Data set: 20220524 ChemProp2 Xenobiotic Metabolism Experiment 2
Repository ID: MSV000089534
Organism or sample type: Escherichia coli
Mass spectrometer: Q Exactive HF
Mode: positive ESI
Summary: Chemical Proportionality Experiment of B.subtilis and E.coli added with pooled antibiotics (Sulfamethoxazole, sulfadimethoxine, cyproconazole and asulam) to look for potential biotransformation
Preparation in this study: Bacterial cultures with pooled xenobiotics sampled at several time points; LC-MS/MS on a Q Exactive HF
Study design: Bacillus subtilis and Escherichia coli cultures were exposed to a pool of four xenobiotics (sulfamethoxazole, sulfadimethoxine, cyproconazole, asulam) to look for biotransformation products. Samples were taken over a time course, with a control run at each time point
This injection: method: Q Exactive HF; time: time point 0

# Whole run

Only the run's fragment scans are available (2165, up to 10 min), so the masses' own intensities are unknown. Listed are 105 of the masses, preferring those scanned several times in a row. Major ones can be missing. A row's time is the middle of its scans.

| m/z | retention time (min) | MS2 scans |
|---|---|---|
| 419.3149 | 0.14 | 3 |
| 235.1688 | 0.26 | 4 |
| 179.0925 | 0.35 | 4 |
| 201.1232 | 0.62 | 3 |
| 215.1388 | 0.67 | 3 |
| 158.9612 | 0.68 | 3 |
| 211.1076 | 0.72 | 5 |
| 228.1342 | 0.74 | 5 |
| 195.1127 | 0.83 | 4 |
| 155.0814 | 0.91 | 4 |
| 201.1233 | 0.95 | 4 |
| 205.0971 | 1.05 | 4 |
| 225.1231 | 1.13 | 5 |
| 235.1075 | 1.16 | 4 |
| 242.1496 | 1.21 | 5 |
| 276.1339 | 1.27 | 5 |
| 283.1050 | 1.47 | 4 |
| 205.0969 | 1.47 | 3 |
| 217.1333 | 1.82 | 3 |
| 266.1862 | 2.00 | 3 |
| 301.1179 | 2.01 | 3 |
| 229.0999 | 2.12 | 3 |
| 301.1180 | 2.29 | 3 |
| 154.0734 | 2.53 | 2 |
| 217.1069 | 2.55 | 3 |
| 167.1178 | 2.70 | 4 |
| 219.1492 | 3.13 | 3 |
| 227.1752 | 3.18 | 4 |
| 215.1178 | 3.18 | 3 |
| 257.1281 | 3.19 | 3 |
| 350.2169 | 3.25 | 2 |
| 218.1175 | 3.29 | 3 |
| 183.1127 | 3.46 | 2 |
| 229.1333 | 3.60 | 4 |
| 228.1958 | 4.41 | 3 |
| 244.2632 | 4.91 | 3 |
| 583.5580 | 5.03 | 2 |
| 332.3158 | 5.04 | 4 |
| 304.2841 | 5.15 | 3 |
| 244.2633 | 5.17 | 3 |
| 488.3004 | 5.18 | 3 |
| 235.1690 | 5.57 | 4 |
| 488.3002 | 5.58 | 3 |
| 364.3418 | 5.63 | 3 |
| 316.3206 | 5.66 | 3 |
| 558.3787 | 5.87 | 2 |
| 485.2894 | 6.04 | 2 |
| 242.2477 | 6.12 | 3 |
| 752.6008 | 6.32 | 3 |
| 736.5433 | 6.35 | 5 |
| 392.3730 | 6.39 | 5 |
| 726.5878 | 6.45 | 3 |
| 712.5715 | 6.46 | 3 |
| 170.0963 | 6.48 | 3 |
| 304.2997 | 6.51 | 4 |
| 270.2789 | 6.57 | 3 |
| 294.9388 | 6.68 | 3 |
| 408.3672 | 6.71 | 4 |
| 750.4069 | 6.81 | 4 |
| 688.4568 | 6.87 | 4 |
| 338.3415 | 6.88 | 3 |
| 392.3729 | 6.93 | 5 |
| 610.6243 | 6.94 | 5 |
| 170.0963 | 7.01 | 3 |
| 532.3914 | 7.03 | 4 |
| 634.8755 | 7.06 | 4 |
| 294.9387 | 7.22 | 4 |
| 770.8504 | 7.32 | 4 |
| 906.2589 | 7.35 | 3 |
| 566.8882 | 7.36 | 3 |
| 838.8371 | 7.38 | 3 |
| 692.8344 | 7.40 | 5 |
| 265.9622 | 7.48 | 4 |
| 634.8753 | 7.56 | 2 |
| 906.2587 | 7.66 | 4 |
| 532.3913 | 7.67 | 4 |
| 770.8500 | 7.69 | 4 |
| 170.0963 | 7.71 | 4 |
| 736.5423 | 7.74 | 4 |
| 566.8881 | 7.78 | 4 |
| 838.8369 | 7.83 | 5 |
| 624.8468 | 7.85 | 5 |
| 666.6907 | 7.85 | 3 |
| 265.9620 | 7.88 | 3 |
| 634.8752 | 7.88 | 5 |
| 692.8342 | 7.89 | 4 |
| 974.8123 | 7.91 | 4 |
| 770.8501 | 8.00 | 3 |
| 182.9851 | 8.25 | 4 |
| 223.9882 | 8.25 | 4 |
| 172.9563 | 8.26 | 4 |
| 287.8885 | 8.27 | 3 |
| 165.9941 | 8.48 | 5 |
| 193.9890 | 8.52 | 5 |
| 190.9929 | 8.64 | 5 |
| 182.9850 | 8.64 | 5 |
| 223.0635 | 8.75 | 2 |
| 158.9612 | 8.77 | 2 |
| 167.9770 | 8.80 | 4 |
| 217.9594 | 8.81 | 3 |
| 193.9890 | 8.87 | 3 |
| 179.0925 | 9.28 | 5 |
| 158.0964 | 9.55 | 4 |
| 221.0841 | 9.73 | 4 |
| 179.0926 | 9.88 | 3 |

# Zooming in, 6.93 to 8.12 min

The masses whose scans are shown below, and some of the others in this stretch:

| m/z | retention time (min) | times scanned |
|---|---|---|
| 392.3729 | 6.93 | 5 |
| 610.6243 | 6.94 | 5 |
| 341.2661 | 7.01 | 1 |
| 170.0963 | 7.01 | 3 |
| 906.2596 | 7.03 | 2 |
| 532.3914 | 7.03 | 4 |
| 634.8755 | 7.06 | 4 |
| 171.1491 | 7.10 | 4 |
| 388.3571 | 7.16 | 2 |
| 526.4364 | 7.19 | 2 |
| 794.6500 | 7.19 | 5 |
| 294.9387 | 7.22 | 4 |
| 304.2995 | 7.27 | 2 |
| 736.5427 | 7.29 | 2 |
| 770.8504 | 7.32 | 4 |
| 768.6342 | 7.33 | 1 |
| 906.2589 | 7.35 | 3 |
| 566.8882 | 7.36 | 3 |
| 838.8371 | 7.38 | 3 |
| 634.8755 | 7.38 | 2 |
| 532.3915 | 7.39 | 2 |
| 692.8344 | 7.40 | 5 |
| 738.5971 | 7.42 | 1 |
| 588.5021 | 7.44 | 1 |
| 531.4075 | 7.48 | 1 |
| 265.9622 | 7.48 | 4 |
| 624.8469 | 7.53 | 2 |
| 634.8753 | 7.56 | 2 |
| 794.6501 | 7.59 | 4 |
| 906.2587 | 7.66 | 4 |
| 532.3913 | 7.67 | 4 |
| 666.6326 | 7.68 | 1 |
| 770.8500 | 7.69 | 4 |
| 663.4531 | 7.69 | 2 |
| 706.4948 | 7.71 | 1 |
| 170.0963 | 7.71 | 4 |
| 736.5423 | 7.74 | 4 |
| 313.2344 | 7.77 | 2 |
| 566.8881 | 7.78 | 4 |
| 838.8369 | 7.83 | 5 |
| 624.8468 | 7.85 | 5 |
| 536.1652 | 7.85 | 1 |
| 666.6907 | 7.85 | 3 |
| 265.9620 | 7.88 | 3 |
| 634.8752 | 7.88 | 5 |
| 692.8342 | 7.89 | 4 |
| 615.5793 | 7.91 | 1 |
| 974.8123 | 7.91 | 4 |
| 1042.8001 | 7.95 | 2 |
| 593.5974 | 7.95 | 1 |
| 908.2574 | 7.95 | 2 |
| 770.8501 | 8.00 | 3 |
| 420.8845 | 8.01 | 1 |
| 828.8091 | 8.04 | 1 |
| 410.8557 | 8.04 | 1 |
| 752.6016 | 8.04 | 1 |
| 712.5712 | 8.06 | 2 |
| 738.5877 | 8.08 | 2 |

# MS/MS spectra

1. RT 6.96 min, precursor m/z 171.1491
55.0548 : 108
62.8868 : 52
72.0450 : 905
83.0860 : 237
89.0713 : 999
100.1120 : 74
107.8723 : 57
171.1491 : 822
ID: C9H19N2O+; most likely C9H18N2O as [M+H]+. No structure assigned.
Peak formulas, by exact mass:
  55.0548 C4H7+
  72.0450 C3H6NO+ (C6H13N lost)
  83.0860 C6H11+ (C3H8N2O lost)
  89.0713 C3H9N2O+ (C6H10 lost)
  100.1120 C6H14N+ (C3H5NO lost)
  171.1491 C9H19N2O+ (precursor)
Chance of each structure for C9H18N2O [M+H]+:
  3-Cyclohexyl-1,1-dimethylurea, CN(C)C(=O)NC1CCCCC1 0.28
  other 0.72

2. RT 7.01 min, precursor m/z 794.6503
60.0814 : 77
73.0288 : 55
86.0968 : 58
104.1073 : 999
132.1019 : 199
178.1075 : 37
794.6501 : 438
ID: Best ion formula, uncertain: C47H88NO8+.
Peak formulas, by exact mass:
  60.0814 C3H10N+
  73.0288 C3H5O2+
  86.0968 C5H12N+
  104.1073 C5H14NO+
  132.1019 C6H14NO2+
  794.6501 C47H88NO8+ (precursor)

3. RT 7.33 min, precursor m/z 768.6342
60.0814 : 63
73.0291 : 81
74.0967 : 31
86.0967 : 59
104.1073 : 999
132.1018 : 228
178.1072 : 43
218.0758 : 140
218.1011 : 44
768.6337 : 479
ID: Best ion formula, uncertain: C45H86NO8+.
Peak formulas, by exact mass:
  60.0814 C3H10N+
  73.0291 C3H5O2+
  86.0967 C5H12N+
  104.1073 C5H14NO+
  132.1018 C6H14NO2+
  178.1072 C7H16NO4+
  768.6337 C45H86NO8+ (precursor)

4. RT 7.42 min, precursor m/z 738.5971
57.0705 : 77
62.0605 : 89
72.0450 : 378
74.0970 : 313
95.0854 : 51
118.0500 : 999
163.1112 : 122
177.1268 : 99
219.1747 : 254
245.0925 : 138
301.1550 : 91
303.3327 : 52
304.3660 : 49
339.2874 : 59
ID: Low-mass fragments fit 118.0500 C4H8NO3+, 95.0854 C7H11+, 74.0970 C4H12N+, 62.0605 C2H8NO+. No confident formula. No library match.

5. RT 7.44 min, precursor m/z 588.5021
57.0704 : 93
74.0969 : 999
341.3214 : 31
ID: Low-mass fragments fit 74.0969 C4H12N+, 57.0704 C4H9+. Candidate ion formulas, none certain: C34H70NO4S+, score 0.09. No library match.

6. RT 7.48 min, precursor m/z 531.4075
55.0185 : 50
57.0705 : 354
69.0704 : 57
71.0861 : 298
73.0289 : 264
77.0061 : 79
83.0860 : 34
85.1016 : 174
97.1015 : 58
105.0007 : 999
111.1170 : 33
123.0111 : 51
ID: [M+H]+ of C30H58O5S; probably CCCCCCCCCCCCOC(=O)CCSCCC(=O)OCCCCCCC(O)CCCCC or a near isomer. Class: Carboxylic acids and derivatives.
Peak formulas, by exact mass:
  55.0185 C3H3O+
  57.0705 C4H9+
  69.0704 C5H9+
  71.0861 C5H11+
  73.0289 C3H5O2+
  77.0061 C2H5OS+
  85.1016 C6H13+
  97.1015 C7H13+
  105.0007 C3H5O2S+
  123.0111 C3H7O3S+

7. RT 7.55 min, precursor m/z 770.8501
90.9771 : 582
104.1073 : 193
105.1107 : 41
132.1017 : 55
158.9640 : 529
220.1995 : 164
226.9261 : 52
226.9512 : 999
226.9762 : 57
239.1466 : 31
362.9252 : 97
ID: Low-mass fragments fit 132.1017 C6H14NO2+, 104.1073 C5H14NO+. Often a marker: 104.1073 (choline); isomers are possible. No confident formula. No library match.

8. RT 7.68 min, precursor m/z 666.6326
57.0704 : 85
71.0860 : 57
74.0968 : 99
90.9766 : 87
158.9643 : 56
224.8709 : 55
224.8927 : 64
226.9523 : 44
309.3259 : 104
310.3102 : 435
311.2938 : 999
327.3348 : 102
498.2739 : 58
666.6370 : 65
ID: Low-mass fragments fit 74.0968 C4H12N+, 71.0860 C5H11+. No confident formula. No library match.

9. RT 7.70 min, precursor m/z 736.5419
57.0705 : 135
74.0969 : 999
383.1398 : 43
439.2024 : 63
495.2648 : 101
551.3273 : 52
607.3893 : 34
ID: Low-mass fragments fit 74.0969 C4H12N+. Candidate ion formulas, none certain: C46H75NO4P+, score 0.11. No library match.

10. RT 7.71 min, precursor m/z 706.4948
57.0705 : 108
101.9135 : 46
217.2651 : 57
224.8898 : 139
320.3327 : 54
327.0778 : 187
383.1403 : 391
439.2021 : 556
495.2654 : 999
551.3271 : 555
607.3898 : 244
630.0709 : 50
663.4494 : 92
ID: Candidate ion formulas, none certain: C44H69NO4P+, score 0.21. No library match.

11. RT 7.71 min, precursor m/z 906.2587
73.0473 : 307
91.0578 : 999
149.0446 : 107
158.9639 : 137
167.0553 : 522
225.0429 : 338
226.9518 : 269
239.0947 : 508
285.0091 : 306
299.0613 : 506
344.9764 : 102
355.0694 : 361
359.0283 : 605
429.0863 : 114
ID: Reads as siloxane background ion.

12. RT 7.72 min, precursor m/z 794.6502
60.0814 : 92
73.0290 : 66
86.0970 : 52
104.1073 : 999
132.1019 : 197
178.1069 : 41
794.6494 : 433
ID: Best ion formula, uncertain: C47H88NO8+.
Peak formulas, by exact mass:
  60.0814 C3H10N+
  73.0290 C3H5O2+
  86.0970 C5H12N+
  104.1073 C5H14NO+
  132.1019 C6H14NO2+
  178.1069 C7H16NO4+
  794.6494 C47H88NO8+ (precursor)

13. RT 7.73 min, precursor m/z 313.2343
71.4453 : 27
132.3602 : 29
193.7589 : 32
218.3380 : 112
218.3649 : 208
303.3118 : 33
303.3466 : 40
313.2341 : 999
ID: The ion is C16H34NaO4+. This ion alone may not settle the call.

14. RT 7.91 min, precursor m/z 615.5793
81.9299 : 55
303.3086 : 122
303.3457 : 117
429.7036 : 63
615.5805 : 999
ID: The ion is C38H76N2NaO2+. This ion alone may not settle the call.

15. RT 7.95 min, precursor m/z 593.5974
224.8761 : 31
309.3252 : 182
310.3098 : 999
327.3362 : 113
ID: [M+H]+ of C38H76N2O2; probably CCCCCCCCCCCCCCCCCC(=O)NCCNC(=O)CCCCCCCCCCCCCCCCC or a near isomer. Class: Fatty Acyls.
Peak formulas, by exact mass:
  310.3098 C20H40NO+
  327.3362 C20H43N2O+

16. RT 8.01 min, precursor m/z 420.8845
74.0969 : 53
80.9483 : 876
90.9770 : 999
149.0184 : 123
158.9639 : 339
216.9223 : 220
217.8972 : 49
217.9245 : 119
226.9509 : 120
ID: Reads as inorganic or metal-containing ion.

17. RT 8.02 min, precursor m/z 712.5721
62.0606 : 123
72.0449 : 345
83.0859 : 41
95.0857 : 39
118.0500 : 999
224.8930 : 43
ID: Candidate ion formulas, none certain: C41H78NO8+, score 0.83. If right, neutral C41H77NO8, [M+H]+. Assuming C41H78NO8+: assigned ions: 118.0500 C4H8NO3+, 83.0859 C6H11+, 72.0449 C3H6NO+, 62.0606 C2H8NO+. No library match.

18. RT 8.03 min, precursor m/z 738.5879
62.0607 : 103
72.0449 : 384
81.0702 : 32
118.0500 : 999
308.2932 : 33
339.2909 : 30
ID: Candidate ion formulas, none certain: C43H80NO8+, score 0.73. If right, neutral C43H79NO8, [M+H]+. Assuming C43H80NO8+: fragments: 118.0500 C4H8NO3+, 72.0449 C3H6NO+, 62.0607 C2H8NO+. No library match.

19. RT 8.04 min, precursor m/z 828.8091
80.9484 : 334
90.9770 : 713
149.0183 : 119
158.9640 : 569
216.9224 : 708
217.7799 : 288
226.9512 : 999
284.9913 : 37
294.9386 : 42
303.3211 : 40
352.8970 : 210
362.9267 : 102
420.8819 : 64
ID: Reads as salt cluster ion (C11H11O22ClNa13+).

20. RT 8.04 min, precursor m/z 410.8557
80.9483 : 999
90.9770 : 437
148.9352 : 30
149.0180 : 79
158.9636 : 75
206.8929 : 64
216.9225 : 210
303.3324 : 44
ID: Reads as inorganic or metal-containing ion.

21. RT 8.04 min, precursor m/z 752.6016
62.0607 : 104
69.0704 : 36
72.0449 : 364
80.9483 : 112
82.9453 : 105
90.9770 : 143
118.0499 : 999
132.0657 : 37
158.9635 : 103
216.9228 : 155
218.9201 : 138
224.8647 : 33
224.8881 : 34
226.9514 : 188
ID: Low-mass fragments fit 118.0499 C4H8NO3+, 72.0449 C3H6NO+. Candidate ion formulas, none certain: C44H82NO8+, score 0.21. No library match.

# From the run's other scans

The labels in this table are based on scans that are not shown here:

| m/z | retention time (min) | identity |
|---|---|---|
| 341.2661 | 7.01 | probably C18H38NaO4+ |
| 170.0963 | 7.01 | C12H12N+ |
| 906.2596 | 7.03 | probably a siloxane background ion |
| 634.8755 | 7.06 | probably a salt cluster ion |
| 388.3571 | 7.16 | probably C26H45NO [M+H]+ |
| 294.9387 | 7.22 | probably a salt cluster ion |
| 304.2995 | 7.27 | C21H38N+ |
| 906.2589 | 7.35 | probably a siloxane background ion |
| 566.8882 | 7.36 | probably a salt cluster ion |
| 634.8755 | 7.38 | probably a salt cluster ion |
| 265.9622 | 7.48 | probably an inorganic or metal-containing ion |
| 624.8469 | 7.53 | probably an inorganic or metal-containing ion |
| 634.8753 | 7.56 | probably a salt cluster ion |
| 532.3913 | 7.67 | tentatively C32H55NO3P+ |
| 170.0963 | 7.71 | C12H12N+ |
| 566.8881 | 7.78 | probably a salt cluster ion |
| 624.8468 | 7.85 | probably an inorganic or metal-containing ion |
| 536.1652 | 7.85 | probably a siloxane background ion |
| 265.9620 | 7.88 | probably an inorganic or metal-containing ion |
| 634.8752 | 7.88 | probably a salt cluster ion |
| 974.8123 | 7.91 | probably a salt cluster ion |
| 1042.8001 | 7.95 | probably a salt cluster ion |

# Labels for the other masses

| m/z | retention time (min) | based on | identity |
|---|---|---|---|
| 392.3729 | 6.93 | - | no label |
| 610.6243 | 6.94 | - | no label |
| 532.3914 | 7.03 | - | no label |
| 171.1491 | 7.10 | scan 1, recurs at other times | probably C9H18N2O [M+H]+ (perhaps background, or a peak's tail) |
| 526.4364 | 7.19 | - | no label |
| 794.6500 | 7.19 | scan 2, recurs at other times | tentatively C47H88NO8+ (perhaps background, or a peak's tail) |
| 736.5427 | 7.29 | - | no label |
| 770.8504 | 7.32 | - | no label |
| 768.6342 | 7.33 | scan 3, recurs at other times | tentatively C45H86NO8+ (perhaps background, or a peak's tail) |
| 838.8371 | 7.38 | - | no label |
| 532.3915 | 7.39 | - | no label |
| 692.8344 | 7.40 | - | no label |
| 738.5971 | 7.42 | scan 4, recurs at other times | no label (perhaps background, or a peak's tail) |
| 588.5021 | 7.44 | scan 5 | no label |
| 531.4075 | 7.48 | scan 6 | likely CCCCCCCCCCCCOC(=O)CCSCCC(=O)OCCCCCCC(O)CCCCC or an isomer, C30H58O5S [M+H]+, usually a lab contaminant |
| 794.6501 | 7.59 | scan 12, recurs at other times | tentatively C47H88NO8+ (perhaps background, or a peak's tail) |
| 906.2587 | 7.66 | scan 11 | probably a siloxane background ion |
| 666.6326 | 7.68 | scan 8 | no label |
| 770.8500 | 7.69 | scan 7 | no label |
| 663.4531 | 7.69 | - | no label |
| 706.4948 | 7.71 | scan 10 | no label |
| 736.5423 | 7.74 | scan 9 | no label |
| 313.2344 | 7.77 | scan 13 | probably C16H34NaO4+ |
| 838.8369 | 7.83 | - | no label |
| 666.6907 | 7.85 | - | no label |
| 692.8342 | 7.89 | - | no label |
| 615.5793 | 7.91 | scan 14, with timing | probably [M+Na]+ of the molecule that gives 593.5974 (C38H76N2O2), usually a lab contaminant |
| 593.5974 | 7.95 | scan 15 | likely CCCCCCCCCCCCCCCCCC(=O)NCCNC(=O)CCCCCCCCCCCCCCCCC or an isomer, C38H76N2O2 [M+H]+, usually a lab contaminant |
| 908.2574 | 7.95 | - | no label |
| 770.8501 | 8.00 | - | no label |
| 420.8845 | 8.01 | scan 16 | probably an inorganic or metal-containing ion |
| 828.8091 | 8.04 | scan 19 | probably a salt cluster ion |
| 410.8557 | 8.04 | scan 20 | probably an inorganic or metal-containing ion |
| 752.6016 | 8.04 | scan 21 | no label |
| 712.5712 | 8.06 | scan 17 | no label |
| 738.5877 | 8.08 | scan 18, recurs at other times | no label (perhaps background, or a peak's tail) |

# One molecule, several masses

- At 7.95 min, 2 masses probably come from one molecule, likely CCCCCCCCCCCCCCCCCC(=O)NCCNC(=O)CCCCCCCCCCCCCCCCC or an isomer (C38H76N2O2), usually a lab contaminant: 593.5974 [M+H]+ and 615.5793 [M+Na]+.